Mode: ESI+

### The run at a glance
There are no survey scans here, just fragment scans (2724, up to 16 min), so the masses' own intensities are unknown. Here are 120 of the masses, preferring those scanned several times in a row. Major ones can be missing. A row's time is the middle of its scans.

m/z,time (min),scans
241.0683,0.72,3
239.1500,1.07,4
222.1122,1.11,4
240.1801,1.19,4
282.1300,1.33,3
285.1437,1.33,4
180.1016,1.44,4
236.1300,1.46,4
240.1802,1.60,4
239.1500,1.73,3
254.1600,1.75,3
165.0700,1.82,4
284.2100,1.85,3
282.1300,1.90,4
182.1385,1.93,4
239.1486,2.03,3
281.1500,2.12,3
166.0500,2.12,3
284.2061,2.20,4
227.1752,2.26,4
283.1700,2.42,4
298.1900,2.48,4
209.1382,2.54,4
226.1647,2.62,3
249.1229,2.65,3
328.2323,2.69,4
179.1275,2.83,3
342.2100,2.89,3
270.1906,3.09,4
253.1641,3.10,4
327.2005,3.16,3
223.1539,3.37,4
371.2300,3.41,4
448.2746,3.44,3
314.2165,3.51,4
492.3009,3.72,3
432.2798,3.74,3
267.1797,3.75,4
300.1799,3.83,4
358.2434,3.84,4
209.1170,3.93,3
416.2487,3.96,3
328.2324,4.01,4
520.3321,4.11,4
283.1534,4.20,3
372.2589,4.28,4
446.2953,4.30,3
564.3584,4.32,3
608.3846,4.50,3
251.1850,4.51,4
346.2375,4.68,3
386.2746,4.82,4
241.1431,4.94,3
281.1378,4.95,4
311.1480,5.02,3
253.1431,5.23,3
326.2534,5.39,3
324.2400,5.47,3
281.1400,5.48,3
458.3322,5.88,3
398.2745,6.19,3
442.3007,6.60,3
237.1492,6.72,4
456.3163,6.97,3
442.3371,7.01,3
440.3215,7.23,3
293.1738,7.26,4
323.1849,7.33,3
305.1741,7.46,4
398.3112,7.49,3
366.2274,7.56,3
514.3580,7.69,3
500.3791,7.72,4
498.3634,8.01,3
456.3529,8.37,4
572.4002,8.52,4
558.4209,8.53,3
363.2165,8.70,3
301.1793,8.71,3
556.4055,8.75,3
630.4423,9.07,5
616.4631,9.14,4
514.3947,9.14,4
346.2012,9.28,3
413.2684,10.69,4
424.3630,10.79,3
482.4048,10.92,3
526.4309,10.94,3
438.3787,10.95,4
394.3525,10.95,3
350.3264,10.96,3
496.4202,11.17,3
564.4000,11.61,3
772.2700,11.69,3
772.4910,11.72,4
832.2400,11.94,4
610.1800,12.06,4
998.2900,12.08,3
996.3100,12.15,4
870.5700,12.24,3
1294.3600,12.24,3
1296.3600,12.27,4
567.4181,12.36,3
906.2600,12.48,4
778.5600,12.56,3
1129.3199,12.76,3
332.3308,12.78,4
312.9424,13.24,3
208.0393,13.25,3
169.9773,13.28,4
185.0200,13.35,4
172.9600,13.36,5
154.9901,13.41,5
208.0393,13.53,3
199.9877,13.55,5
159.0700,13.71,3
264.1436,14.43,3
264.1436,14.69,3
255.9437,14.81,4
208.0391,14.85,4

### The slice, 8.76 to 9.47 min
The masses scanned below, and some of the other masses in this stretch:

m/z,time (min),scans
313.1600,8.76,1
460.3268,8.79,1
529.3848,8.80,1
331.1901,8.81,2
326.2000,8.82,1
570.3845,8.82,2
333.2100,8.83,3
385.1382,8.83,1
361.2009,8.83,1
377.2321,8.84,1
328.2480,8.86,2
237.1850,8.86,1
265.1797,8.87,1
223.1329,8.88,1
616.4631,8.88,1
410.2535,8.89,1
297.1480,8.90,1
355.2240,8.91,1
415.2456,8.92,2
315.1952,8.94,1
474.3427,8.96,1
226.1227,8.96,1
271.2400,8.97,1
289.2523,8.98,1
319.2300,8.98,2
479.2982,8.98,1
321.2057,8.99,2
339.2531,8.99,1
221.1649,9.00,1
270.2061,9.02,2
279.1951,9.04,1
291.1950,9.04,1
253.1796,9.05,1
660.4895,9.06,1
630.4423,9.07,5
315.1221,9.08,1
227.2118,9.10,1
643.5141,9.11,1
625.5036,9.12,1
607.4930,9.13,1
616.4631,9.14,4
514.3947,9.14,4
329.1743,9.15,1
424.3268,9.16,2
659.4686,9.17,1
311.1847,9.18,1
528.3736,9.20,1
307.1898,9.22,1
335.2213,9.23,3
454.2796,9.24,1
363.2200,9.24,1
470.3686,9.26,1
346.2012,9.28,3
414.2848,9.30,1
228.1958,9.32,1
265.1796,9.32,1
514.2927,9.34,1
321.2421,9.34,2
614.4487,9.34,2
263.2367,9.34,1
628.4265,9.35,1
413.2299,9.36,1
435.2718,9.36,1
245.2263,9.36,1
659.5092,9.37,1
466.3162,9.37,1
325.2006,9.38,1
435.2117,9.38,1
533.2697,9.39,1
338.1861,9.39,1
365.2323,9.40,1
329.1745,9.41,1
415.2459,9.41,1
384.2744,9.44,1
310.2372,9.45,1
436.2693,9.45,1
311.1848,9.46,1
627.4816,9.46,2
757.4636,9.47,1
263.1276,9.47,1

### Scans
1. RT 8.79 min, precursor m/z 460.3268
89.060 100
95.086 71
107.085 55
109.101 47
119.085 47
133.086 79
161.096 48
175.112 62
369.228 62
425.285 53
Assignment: Ion formula probably C24H46NO7+.
Fragment ions: m/z 95.086 C7H11+; m/z 107.085 C8H11+; m/z 109.101 C8H13+; m/z 119.085 C9H11+; m/z 161.096 C11H13O+; m/z 175.112 C12H15O+

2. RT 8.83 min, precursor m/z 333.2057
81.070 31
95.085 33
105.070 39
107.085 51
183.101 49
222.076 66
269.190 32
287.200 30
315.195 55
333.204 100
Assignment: The ion is C20H29O4+.
Fragment ions: m/z 81.070 C6H9+; m/z 95.085 C7H11+; m/z 105.070 C8H9+; m/z 107.085 C8H11+; m/z 183.101 C10H15O3+; m/z 269.190 C19H25O+ loss of CH2O2 + H2O; m/z 287.200 C19H27O2+ loss of CH2O2; m/z 315.195 C20H27O3+ loss of H2O; m/z 333.204 precursor

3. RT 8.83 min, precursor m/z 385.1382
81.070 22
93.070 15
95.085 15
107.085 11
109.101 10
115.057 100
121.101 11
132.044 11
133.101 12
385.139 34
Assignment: Small ions: 109.101 C8H13+, 107.085 C8H11+, 95.085 C7H11+, 93.070 C7H9+, 81.070 C6H9+. Formula candidates: C23H26ClOS+, score 0.12. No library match.

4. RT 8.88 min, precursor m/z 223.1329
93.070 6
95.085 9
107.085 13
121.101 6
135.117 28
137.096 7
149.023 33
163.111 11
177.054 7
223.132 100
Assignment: The ion is C13H19O3+.
Fragment ions: m/z 93.070 C7H9+; m/z 95.085 C7H11+; m/z 107.085 C8H11+; m/z 135.117 C10H15+ loss of C3H4O3; m/z 137.096 C9H13O+ loss of C4H6O2; m/z 163.111 C11H15O+ loss of C2H4O2; m/z 223.132 precursor

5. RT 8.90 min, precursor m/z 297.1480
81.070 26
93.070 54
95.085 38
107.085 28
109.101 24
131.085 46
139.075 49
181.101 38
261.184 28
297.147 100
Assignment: The ion is C19H21O3+. Possibly formed in the source.
Fragment ions: m/z 81.070 C6H9+; m/z 93.070 C7H9+; m/z 95.085 C7H11+; m/z 107.085 C8H11+; m/z 109.101 C8H13+; m/z 131.085 C10H11+; m/z 139.075 C8H11O2+; m/z 181.101 C14H13+; m/z 297.147 precursor

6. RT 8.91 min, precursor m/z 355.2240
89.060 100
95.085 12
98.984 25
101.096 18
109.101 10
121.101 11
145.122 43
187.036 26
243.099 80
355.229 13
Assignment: Ion C16H36O6P+, likely [M+H]+ of C16H35O6P; structure open. Likely class: Organic phosphoric acids and derivatives.
Fragment ions: m/z 89.060 C4H9O2+; m/z 95.085 C7H11+; m/z 98.984 H4O4P+; m/z 101.096 C6H13O+; m/z 109.101 C8H13+; m/z 145.122 C8H17O2+; m/z 187.036 C4H12O6P+; m/z 243.099 C8H20O6P+
Candidates for C16H35O6P [M+H]+, with the chance of each: 2-(2-butoxyethoxy)ethyl octyl hydrogen phosphate, CCCCCCCCOP(=O)(O)OCCOCCOCCCC: 0.10; other: 0.90

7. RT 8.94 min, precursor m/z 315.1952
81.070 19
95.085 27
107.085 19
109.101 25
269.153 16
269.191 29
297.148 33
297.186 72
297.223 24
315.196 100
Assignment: The ion is C20H27O3+.
Fragment ions: m/z 81.070 C6H9+; m/z 95.085 C7H11+; m/z 107.085 C8H11+; m/z 109.101 C8H13+; m/z 269.153 C18H21O2+ loss of C2H6O; m/z 315.196 precursor

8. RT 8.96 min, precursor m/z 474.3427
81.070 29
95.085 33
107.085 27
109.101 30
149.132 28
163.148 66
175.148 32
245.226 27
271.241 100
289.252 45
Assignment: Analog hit: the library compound | C=C1C(OC2OCC(O)C(O)C2O)CC2C(C)(C)C(O)CCC2(C)C1CCC(C)=CCO | [M+NH4]+ | delta +2.0157 | +H2. 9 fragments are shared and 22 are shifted. Ion C25H48NO7+, neutral C25H44O7. The formula is firmer than the structure.
Fragment ions: m/z 81.070 C6H9+; m/z 95.085 C7H11+; m/z 107.085 C8H11+; m/z 109.101 C8H13+; m/z 149.132 C11H17+; m/z 163.148 C12H19+; m/z 175.148 C13H19+

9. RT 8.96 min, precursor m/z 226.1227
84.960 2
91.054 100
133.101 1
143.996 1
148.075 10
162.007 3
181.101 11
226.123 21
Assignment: The ion is C15H16NO+.
Fragment ions: m/z 91.054 C7H7+; m/z 148.075 C9H10NO+ loss of C6H6; m/z 181.101 C14H13+ loss of CH3NO; m/z 226.123 precursor

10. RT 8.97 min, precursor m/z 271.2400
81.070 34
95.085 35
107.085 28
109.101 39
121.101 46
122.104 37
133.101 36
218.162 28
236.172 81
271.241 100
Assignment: Ion formula probably C20H31+.
Fragment ions: m/z 81.070 C6H9+; m/z 95.085 C7H11+; m/z 107.085 C8H11+; m/z 109.101 C8H13+; m/z 271.241 precursor

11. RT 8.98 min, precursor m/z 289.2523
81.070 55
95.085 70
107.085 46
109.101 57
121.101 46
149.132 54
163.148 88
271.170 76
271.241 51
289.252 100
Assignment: The ion is C20H33O+.
Fragment ions: m/z 81.070 C6H9+; m/z 95.085 C7H11+; m/z 107.085 C8H11+; m/z 109.101 C8H13+; m/z 149.132 C11H17+; m/z 163.148 C12H19+; m/z 271.241 C20H31+ loss of H2O; m/z 289.252 precursor

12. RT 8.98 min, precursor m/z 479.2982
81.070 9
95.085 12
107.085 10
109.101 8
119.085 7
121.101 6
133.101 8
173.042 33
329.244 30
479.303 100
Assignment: Elutes with scan 8, and the two masses fit one molecule, C25H44O7, as [M+NH4]+ there and [M+Na]+ here. From this scan alone: Small ions: 119.085 C9H11+, 109.101 C8H13+, 107.085 C8H11+, 95.085 C7H11+, 81.070 C6H9+. Formula candidates: C25H44NaO7+, score 0.09. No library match.

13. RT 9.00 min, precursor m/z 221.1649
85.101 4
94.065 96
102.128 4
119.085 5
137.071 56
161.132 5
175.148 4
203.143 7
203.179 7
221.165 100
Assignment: Ion C13H21N2O+, likely [M+H]+ of C13H20N2O; structure open. Likely class: Benzene and substituted derivatives.
Fragment ions: m/z 85.101 C6H13+; m/z 94.065 C6H8N+; m/z 102.128 C6H16N+; m/z 119.085 C9H11+; m/z 137.071 C7H9N2O+ loss of C6H12; m/z 161.132 C12H17+ loss of CH4N2O; m/z 221.165 precursor

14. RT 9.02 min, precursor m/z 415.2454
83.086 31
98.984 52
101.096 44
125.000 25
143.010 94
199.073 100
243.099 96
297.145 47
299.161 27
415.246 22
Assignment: C18H39O8P, [M+H]+: CCCCOCCOP(=O)(OCCOCCCC)OCCOCCC(C)O or an isomer (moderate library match).
Fragment ions: m/z 83.086 C6H11+; m/z 98.984 H4O4P+; m/z 101.096 C6H13O+; m/z 125.000 C2H6O4P+; m/z 143.010 C2H8O5P+; m/z 199.073 C6H16O5P+; m/z 243.099 C8H20O6P+; m/z 297.145 C12H26O6P+; m/z 299.161 C12H28O6P+; m/z 415.246 precursor

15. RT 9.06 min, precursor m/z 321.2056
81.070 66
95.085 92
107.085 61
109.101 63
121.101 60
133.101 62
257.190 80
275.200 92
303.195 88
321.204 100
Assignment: The ion is C19H29O4+.
Fragment ions: m/z 81.070 C6H9+; m/z 95.085 C7H11+; m/z 107.085 C8H11+; m/z 109.101 C8H13+; m/z 257.190 C18H25O+ loss of CH2O2 + H2O; m/z 275.200 C18H27O2+ loss of CH2O2; m/z 303.195 C19H27O3+ loss of H2O; m/z 321.204 precursor

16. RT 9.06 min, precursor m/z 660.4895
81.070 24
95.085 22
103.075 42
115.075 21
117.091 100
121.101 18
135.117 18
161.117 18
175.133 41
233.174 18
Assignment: Ion C32H70NO12+, likely [M+NH4]+ of C32H66O12; structure open. A better scan would help confirm this.
Fragment ions: m/z 81.070 C6H9+; m/z 95.085 C7H11+; m/z 103.075 C5H11O2+; m/z 115.075 C6H11O2+; m/z 117.091 C6H13O2+; m/z 135.117 C10H15+; m/z 161.117 C8H17O3+; m/z 175.133 C9H19O3+; m/z 233.174 C12H25O4+
Candidates for C32H66O12 [M+NH4]+, with the chance of each: CC(O)COC(C)COC(C)COC(C)COC(C)COC(C)COC(C)COC(C)COC(C)COC(C)COCCO (in silico): 0.06; CC(CO)OCC(C)OCC(C)OCC(C)OCC(C)OCC(C)OCC(C)OCC(C)OCC(C)OCC(C)OCCO (in silico): 0.04; CCOCC(O)COC(C)COC(C)COC(C)COC(C)COC(C)COC(C)COC(C)COC(C)COC(C)CO: 0.03; other: 0.87

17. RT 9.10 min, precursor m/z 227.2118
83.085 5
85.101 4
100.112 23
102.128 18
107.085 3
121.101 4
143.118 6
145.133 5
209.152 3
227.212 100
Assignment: Ion C13H27N2O+, likely [M+H]+ of C13H26N2O; structure open.
Fragment ions: m/z 83.085 C6H11+; m/z 85.101 C6H13+; m/z 100.112 C6H14N+; m/z 102.128 C6H16N+; m/z 107.085 C8H11+; m/z 143.118 C7H15N2O+ loss of C6H12; m/z 145.133 C7H17N2O+ loss of C6H10; m/z 227.212 precursor

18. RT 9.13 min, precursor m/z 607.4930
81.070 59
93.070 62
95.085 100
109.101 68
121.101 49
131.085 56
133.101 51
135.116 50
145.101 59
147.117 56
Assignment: Small ions: 135.116 C10H15+, 131.085 C10H11+, 109.101 C8H13+, 95.085 C7H11+, 93.070 C7H9+, 81.070 C6H9+. Formula: undetermined. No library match.

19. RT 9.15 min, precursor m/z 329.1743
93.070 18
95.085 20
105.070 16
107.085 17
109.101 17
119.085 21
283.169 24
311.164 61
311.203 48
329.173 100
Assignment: The ion is C20H25O4+.
Fragment ions: m/z 93.070 C7H9+; m/z 95.085 C7H11+; m/z 105.070 C8H9+; m/z 107.085 C8H11+; m/z 109.101 C8H13+; m/z 119.085 C9H11+; m/z 283.169 C19H23O2+ loss of CH2O2; m/z 311.164 C20H23O3+ loss of H2O; m/z 329.173 precursor

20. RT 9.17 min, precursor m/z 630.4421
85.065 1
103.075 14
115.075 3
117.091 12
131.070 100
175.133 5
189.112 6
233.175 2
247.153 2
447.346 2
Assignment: Ion C30H64NO12+, likely [M+NH4]+ of C30H60O12; structure open.
Fragment ions: m/z 103.075 C5H11O2+; m/z 117.091 C6H13O2+; m/z 131.070 C6H11O3+; m/z 175.133 C9H19O3+; m/z 189.112 C9H17O4+
Candidates for C30H60O12 [M+NH4]+, with the chance of each: CC(O)COC(C)COC(C)COC(C)COC(C)COC(C)COC(C)COC(C)COC(C)COC(C)C(=O)O (in silico): 0.09; CC(O)COC(C)COC(C)COC(C)COC(C)COC(C)COC(C)COC(C)COC(C)COCCC(=O)O: 0.06; other: 0.85

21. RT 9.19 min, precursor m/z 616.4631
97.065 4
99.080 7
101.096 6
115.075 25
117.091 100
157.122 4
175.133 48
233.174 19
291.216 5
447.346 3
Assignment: [M+NH4]+ of C30H62O11: PPG (10), CC(O)COC(C)COC(C)COC(C)COC(C)COC(C)COC(C)COC(C)COC(C)COC(C)CO, or an isomer much like it. Likely class: Organooxygen compounds.
Fragment ions: m/z 99.080 C6H11O+; m/z 101.096 C6H13O+; m/z 115.075 C6H11O2+; m/z 117.091 C6H13O2+; m/z 175.133 C9H19O3+; m/z 233.174 C12H25O4+; m/z 291.216 C15H31O5+
Candidates for C30H62O11 [M+NH4]+, with the chance of each: PPG (10), CC(O)COC(C)COC(C)COC(C)COC(C)COC(C)COC(C)COC(C)COC(C)COC(C)CO: 0.48; CC(O)COC(C)COC(C)COC(C)COC(C)COCC(C)OCC(C)OCC(C)OCC(C)OCC(C)O: 0.10; other: 0.42

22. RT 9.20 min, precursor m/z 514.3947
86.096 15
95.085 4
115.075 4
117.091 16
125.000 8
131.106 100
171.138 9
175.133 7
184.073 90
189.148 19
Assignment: Small ions: 171.138 C10H19O2+, 131.106 C7H15O2+, 117.091 C6H13O2+, 86.096 C5H12N+. Formula: undetermined. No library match.

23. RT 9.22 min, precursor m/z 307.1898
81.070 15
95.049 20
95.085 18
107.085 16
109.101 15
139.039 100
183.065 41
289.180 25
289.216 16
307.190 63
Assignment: The ion is C18H27O4+.
Fragment ions: m/z 81.070 C6H9+; m/z 95.049 C6H7O+; m/z 95.085 C7H11+; m/z 107.085 C8H11+; m/z 109.101 C8H13+; m/z 139.039 C7H7O3+; m/z 183.065 C9H11O4+; m/z 289.180 C18H25O3+ loss of H2O; m/z 307.190 precursor

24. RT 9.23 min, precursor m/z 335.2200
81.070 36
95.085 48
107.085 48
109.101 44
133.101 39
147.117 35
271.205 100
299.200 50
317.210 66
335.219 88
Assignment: C20H30O4, [M+H]+: C=CC1(C)CC(O)C2(CCC3C(C)(C(=O)O)CCCC3(C)C2=O)C1 or an isomer (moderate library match). Class: Organic oxygen compounds / Organooxygen compounds.
Fragment ions: m/z 107.085 C8H11+; m/z 109.101 C8H13+; m/z 271.205 C19H27O+ loss of CH2O2 + H2O; m/z 299.200 C20H27O2+ loss of 2 H2O; m/z 317.210 C20H29O3+ loss of H2O; m/z 335.219 precursor

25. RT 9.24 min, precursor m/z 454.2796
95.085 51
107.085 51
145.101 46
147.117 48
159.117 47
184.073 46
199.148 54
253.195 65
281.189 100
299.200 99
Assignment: Small ions: 107.085 C8H11+, 95.085 C7H11+. Formula: undetermined. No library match.

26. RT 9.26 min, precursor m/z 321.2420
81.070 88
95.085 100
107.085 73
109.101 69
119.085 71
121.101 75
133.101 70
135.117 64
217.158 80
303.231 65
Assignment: Ion C20H33O3+, likely [M+H]+ of C20H32O3; structure open.
Fragment ions: m/z 81.070 C6H9+; m/z 95.085 C7H11+; m/z 107.085 C8H11+; m/z 109.101 C8H13+; m/z 119.085 C9H11+; m/z 135.117 C10H15+; m/z 217.158 C15H21O+; m/z 303.231 C20H31O2+ loss of H2O

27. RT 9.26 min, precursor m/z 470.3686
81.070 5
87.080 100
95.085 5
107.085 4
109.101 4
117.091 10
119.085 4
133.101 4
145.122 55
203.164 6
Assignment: [M+NH4]+ of C23H48O8; a weak lead is CCOCC(C)OCC(C)OCC(C)OCC(C)OCC(C)OCC(C)OCC(C)O or something close to it. Likely class: Organooxygen compounds.
Fragment ions: m/z 81.070 C6H9+; m/z 87.080 C5H11O+; m/z 95.085 C7H11+; m/z 109.101 C8H13+; m/z 117.091 C6H13O2+; m/z 145.122 C8H17O2+; m/z 203.164 C11H23O3+
Candidates for C23H48O8 [M+NH4]+, with the chance of each: CCOCC(C)OCC(C)OCC(C)OCC(C)OCC(C)OCC(C)OCC(C)O: 0.26; CCOC(C)COC(C)COC(C)COC(C)COC(C)COC(C)COC(C)CO: 0.09; other: 0.65

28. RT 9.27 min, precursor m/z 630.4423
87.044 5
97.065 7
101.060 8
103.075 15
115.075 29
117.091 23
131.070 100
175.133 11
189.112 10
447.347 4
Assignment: Ion C30H64NO12+, likely [M+NH4]+ of C30H60O12; structure open.
Fragment ions: m/z 87.044 C4H7O2+; m/z 97.065 C6H9O+; m/z 101.060 C5H9O2+; m/z 103.075 C5H11O2+; m/z 115.075 C6H11O2+; m/z 117.091 C6H13O2+; m/z 131.070 C6H11O3+; m/z 175.133 C9H19O3+; m/z 189.112 C9H17O4+
Candidates for C30H60O12 [M+NH4]+, with the chance of each: CC(O)COC(C)COC(C)COC(C)COC(C)COC(C)COC(C)COC(C)COC(C)COC(C)C(=O)O (in silico): 0.09; CC(O)COC(C)COC(C)COC(C)COC(C)COC(C)COC(C)COC(C)COC(C)COCCC(=O)O: 0.06; other: 0.85

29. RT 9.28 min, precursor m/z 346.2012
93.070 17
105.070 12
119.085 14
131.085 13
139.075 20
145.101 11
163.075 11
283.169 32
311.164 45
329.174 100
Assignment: Ion C20H28NO4+, likely [M+NH4]+ of C20H24O4; structure open.
Fragment ions: m/z 93.070 C7H9+; m/z 105.070 C8H9+; m/z 119.085 C9H11+; m/z 131.085 C10H11+; m/z 139.075 C8H11O2+; m/z 163.075 C10H11O2+; m/z 283.169 C19H23O2+ loss of CH5NO2; m/z 311.164 C20H23O3+ loss of H2O + NH3; m/z 329.174 C20H25O4+ loss of NH3
Candidates for C20H24O4 [M+NH4]+, with the chance of each: CC1CCC2=C(C(=O)OC2)C2C=CC2C1(C)CCC1=CCOC1=O: 0.10; Crocetin, CC(C=CC=C(C)C(=O)O)=CC=CC=C(C)C=CC=C(C)C(=O)O: 0.08; other: 0.82

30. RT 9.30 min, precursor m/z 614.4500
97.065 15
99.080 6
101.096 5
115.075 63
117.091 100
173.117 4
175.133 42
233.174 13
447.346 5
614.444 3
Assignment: Ion C30H64NO11+, likely [M+NH4]+ of C30H60O11; structure open. Likely class: Organooxygen compounds.
Fragment ions: m/z 97.065 C6H9O+; m/z 99.080 C6H11O+; m/z 101.096 C6H13O+; m/z 115.075 C6H11O2+; m/z 117.091 C6H13O2+; m/z 175.133 C9H19O3+; m/z 233.174 C12H25O4+; m/z 614.444 precursor
Candidates for C30H60O11 [M+NH4]+, with the chance of each: CC(O)COC(C)COC(C)COC(C)COC(C)COC(C)COC(C)COC(C)COC(C)COCC1CO1 (in silico): 0.14; CC(CO)OCC(C)OCC(C)OCC(C)OCC(C)OCC(C)OCC(C)OCC(C)OCC(C)OCC1CO1 (in silico): 0.03; other: 0.83

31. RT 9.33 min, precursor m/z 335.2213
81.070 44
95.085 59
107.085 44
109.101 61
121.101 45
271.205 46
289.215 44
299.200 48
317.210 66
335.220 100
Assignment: The ion is C20H31O4+.
Fragment ions: m/z 81.070 C6H9+; m/z 95.085 C7H11+; m/z 107.085 C8H11+; m/z 109.101 C8H13+; m/z 271.205 C19H27O+ loss of CH2O2 + H2O; m/z 289.215 C19H29O2+ loss of CH2O2; m/z 299.200 C20H27O2+ loss of 2 H2O; m/z 317.210 C20H29O3+ loss of H2O; m/z 335.220 precursor

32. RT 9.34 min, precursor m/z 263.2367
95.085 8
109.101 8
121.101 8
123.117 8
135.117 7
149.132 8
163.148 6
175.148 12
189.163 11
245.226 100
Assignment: The ion is C18H31O+.
Fragment ions: m/z 95.085 C7H11+; m/z 109.101 C8H13+; m/z 123.117 C9H15+; m/z 135.117 C10H15+; m/z 149.132 C11H17+; m/z 163.148 C12H19+; m/z 175.148 C13H19+ loss of C5H12O; m/z 189.163 C14H21+ loss of C4H10O; m/z 245.226 C18H29+ loss of H2O

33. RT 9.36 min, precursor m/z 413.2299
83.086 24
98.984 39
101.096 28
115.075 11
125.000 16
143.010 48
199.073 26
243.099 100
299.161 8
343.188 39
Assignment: Ion C18H38O8P+, likely [M+H]+ of C18H37O8P; structure open. Likely class: Organic phosphoric acids and derivatives.
Fragment ions: m/z 83.086 C6H11+; m/z 98.984 H4O4P+; m/z 101.096 C6H13O+; m/z 115.075 C6H11O2+; m/z 125.000 C2H6O4P+; m/z 143.010 C2H8O5P+; m/z 199.073 C6H16O5P+; m/z 243.099 C8H20O6P+; m/z 299.161 C12H28O6P+; m/z 343.188 C14H32O7P+ loss of C4H6O
Candidates for C18H37O8P [M+H]+, with the chance of each: bis(2-butoxyethyl) 2-(4-oxobutoxy)ethyl phosphate, CCCCOCCOP(=O)(OCCOCCCC)OCCOCCCC=O: 0.07; CCCCOCCOP(=O)(OCCOCCCC)OCCOCCC(C)=O (in silico): 0.07; other: 0.86

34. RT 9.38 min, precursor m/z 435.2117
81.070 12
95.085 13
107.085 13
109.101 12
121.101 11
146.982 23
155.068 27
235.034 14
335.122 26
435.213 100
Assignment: Comes out with scan 33, and together they fit one molecule, C18H37O8P, as [M+H]+ there and [M+Na]+ here. [M+Na]+ of C18H37O8P; a weak lead is bis(2-butoxyethyl) 2-(4-oxobutoxy)ethyl phosphate, CCCCOCCOP(=O)(OCCOCCCC)OCCOCCCC=O or something close to it. Likely class: Organic phosphoric acids and derivatives.
Fragment ions: m/z 81.070 C6H9+; m/z 95.085 C7H11+; m/z 107.085 C8H11+; m/z 109.101 C8H13+; m/z 146.982 C2H5NaO4P+; m/z 155.068 C6H12NaO3+; m/z 235.034 C6H13NaO6P+; m/z 335.122 C12H25NaO7P+; m/z 435.213 precursor
Candidates for C18H37O8P [M+Na]+, with the chance of each: bis(2-butoxyethyl) 2-(4-oxobutoxy)ethyl phosphate, CCCCOCCOP(=O)(OCCOCCCC)OCCOCCCC=O: 0.43; other: 0.57

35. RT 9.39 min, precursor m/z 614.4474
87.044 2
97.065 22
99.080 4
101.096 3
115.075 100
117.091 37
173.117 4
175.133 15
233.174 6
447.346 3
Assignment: Ion C30H64NO11+, likely [M+NH4]+ of C30H60O11; structure open. Likely class: Organooxygen compounds.
Fragment ions: m/z 97.065 C6H9O+; m/z 115.075 C6H11O2+; m/z 117.091 C6H13O2+; m/z 173.117 C9H17O3+; m/z 175.133 C9H19O3+; m/z 233.174 C12H25O4+
Candidates for C30H60O11 [M+NH4]+, with the chance of each: CC(O)COC(C)COC(C)COC(C)COC(C)COC(C)COC(C)COC(C)COC(C)COCC1CO1 (in silico): 0.14; CC(CO)OCC(C)OCC(C)OCC(C)OCC(C)OCC(C)OCC(C)OCC(C)OCC(C)OCC1CO1 (in silico): 0.03; other: 0.83

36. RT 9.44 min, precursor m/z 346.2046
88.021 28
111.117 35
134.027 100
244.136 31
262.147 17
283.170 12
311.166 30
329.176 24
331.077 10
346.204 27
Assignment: Ion C17H32NO4S+, likely [M+H]+ of C17H31NO4S; structure open. Likely class: Carboxylic acids and derivatives.
Fragment ions: m/z 88.021 C3H6NS+; m/z 111.117 C8H15+; m/z 134.027 C4H8NO2S+; m/z 244.136 C12H22NO2S+; m/z 262.147 C12H24NO3S+ loss of C5H8O; m/z 346.204 precursor

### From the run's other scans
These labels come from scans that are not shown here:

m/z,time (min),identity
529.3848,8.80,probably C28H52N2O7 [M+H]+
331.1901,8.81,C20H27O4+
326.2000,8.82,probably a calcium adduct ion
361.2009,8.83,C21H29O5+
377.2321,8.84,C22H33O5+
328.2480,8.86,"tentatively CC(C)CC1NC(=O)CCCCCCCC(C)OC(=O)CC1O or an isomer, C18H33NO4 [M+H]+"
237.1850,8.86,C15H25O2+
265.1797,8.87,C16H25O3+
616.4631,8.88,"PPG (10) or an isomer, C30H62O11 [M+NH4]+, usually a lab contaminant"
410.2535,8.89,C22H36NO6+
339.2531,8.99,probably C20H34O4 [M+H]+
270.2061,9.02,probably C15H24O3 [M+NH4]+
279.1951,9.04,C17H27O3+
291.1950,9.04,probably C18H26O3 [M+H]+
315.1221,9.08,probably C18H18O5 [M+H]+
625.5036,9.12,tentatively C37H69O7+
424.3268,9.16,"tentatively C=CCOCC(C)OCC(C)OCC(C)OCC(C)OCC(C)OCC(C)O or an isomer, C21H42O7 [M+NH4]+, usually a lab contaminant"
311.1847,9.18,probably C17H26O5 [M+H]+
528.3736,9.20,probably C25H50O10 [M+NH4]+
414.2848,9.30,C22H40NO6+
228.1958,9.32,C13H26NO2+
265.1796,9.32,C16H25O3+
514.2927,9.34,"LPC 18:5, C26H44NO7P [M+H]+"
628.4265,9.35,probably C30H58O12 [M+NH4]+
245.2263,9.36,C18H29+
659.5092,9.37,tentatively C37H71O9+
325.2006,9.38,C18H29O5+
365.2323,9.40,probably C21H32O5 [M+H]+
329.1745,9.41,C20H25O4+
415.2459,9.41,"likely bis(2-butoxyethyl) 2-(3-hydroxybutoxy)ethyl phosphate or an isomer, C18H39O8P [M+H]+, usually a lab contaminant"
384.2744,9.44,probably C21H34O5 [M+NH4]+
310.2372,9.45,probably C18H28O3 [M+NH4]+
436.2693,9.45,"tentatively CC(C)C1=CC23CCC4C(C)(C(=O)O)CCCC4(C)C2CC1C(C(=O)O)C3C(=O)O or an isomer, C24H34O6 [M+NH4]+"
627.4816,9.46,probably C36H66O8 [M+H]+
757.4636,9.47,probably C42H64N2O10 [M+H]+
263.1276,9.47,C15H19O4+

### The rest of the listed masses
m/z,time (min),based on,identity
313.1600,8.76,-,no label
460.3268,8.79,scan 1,tentatively C24H46NO7+
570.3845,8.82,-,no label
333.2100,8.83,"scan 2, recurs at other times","C20H29O4+ (perhaps background, or a peak's tail)"
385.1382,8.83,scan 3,no label
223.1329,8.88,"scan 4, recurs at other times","C13H19O3+ (perhaps background, or a peak's tail)"
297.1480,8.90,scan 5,probably C19H21O3+
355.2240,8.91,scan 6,probably C16H35O6P [M+H]+
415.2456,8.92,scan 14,"tentatively CCCCOCCOP(=O)(OCCOCCCC)OCCOCCC(C)O or an isomer, C18H39O8P [M+H]+, usually a lab contaminant"
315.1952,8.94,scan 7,C20H27O3+
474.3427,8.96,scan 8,probably C25H44O7 [M+NH4]+
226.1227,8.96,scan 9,C15H16NO+
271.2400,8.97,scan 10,tentatively C20H31+
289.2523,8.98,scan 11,C20H33O+
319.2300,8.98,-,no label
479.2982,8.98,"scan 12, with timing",probably [M+Na]+ of the molecule that gives 474.3427 (C25H44O7)
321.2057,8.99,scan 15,C19H29O4+
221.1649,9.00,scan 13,probably C13H20N2O [M+H]+
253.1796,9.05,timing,probably [M+H]+ of the molecule that gives 270.2061 (C15H24O3)
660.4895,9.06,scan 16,"probably C32H66O12 [M+NH4]+, in a PEG-type series, so probably a contaminant"
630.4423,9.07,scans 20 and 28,probably C30H60O12 [M+NH4]+
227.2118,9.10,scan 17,probably C13H26N2O [M+H]+
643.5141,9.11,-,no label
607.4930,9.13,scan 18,no label
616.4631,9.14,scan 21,"PPG (10) or an isomer, C30H62O11 [M+NH4]+, usually a lab contaminant"
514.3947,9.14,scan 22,no label
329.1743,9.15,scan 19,C20H25O4+
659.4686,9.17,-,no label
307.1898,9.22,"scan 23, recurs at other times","C18H27O4+ (perhaps background, or a peak's tail)"
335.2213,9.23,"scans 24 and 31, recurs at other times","tentatively C=CC1(C)CC(O)C2(CCC3C(C)(C(=O)O)CCCC3(C)C2=O)C1 or an isomer, C20H30O4 [M+H]+ (perhaps background, or a peak's tail)"
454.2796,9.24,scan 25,no label
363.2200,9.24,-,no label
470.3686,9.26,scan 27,"tentatively CCOCC(C)OCC(C)OCC(C)OCC(C)OCC(C)OCC(C)OCC(C)O or an isomer, C23H48O8 [M+NH4]+, usually a lab contaminant"
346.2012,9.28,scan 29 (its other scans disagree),probably C20H24O4 [M+NH4]+
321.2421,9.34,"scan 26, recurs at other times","probably C20H32O3 [M+H]+ (perhaps background, or a peak's tail)"
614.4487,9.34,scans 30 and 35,probably C30H60O11 [M+NH4]+
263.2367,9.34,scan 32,C18H31O+
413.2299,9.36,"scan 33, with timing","probably [M+H]+ of the molecule that gives 435.2117 (C18H37O8P), usually a lab contaminant"
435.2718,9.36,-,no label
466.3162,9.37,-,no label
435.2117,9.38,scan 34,"tentatively bis(2-butoxyethyl) 2-(4-oxobutoxy)ethyl phosphate or an isomer, C18H37O8P [M+Na]+, usually a lab contaminant"
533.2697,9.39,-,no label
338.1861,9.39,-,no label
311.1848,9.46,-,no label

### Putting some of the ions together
- At 8.96 min, 2 masses probably come from one molecule, C25H44O7: 474.3427 [M+NH4]+ and 479.2982 [M+Na]+.
- At 9.02 min, 2 masses probably come from one molecule, C15H24O3: 270.2061 [M+NH4]+ and 253.1796 [M+H]+.
- At 9.38 min, 2 masses probably come from one molecule, tentatively bis(2-butoxyethyl) 2-(4-oxobutoxy)ethyl phosphate or an isomer (C18H37O8P), usually a lab contaminant: 435.2117 [M+Na]+ and 413.2299 [M+H]+.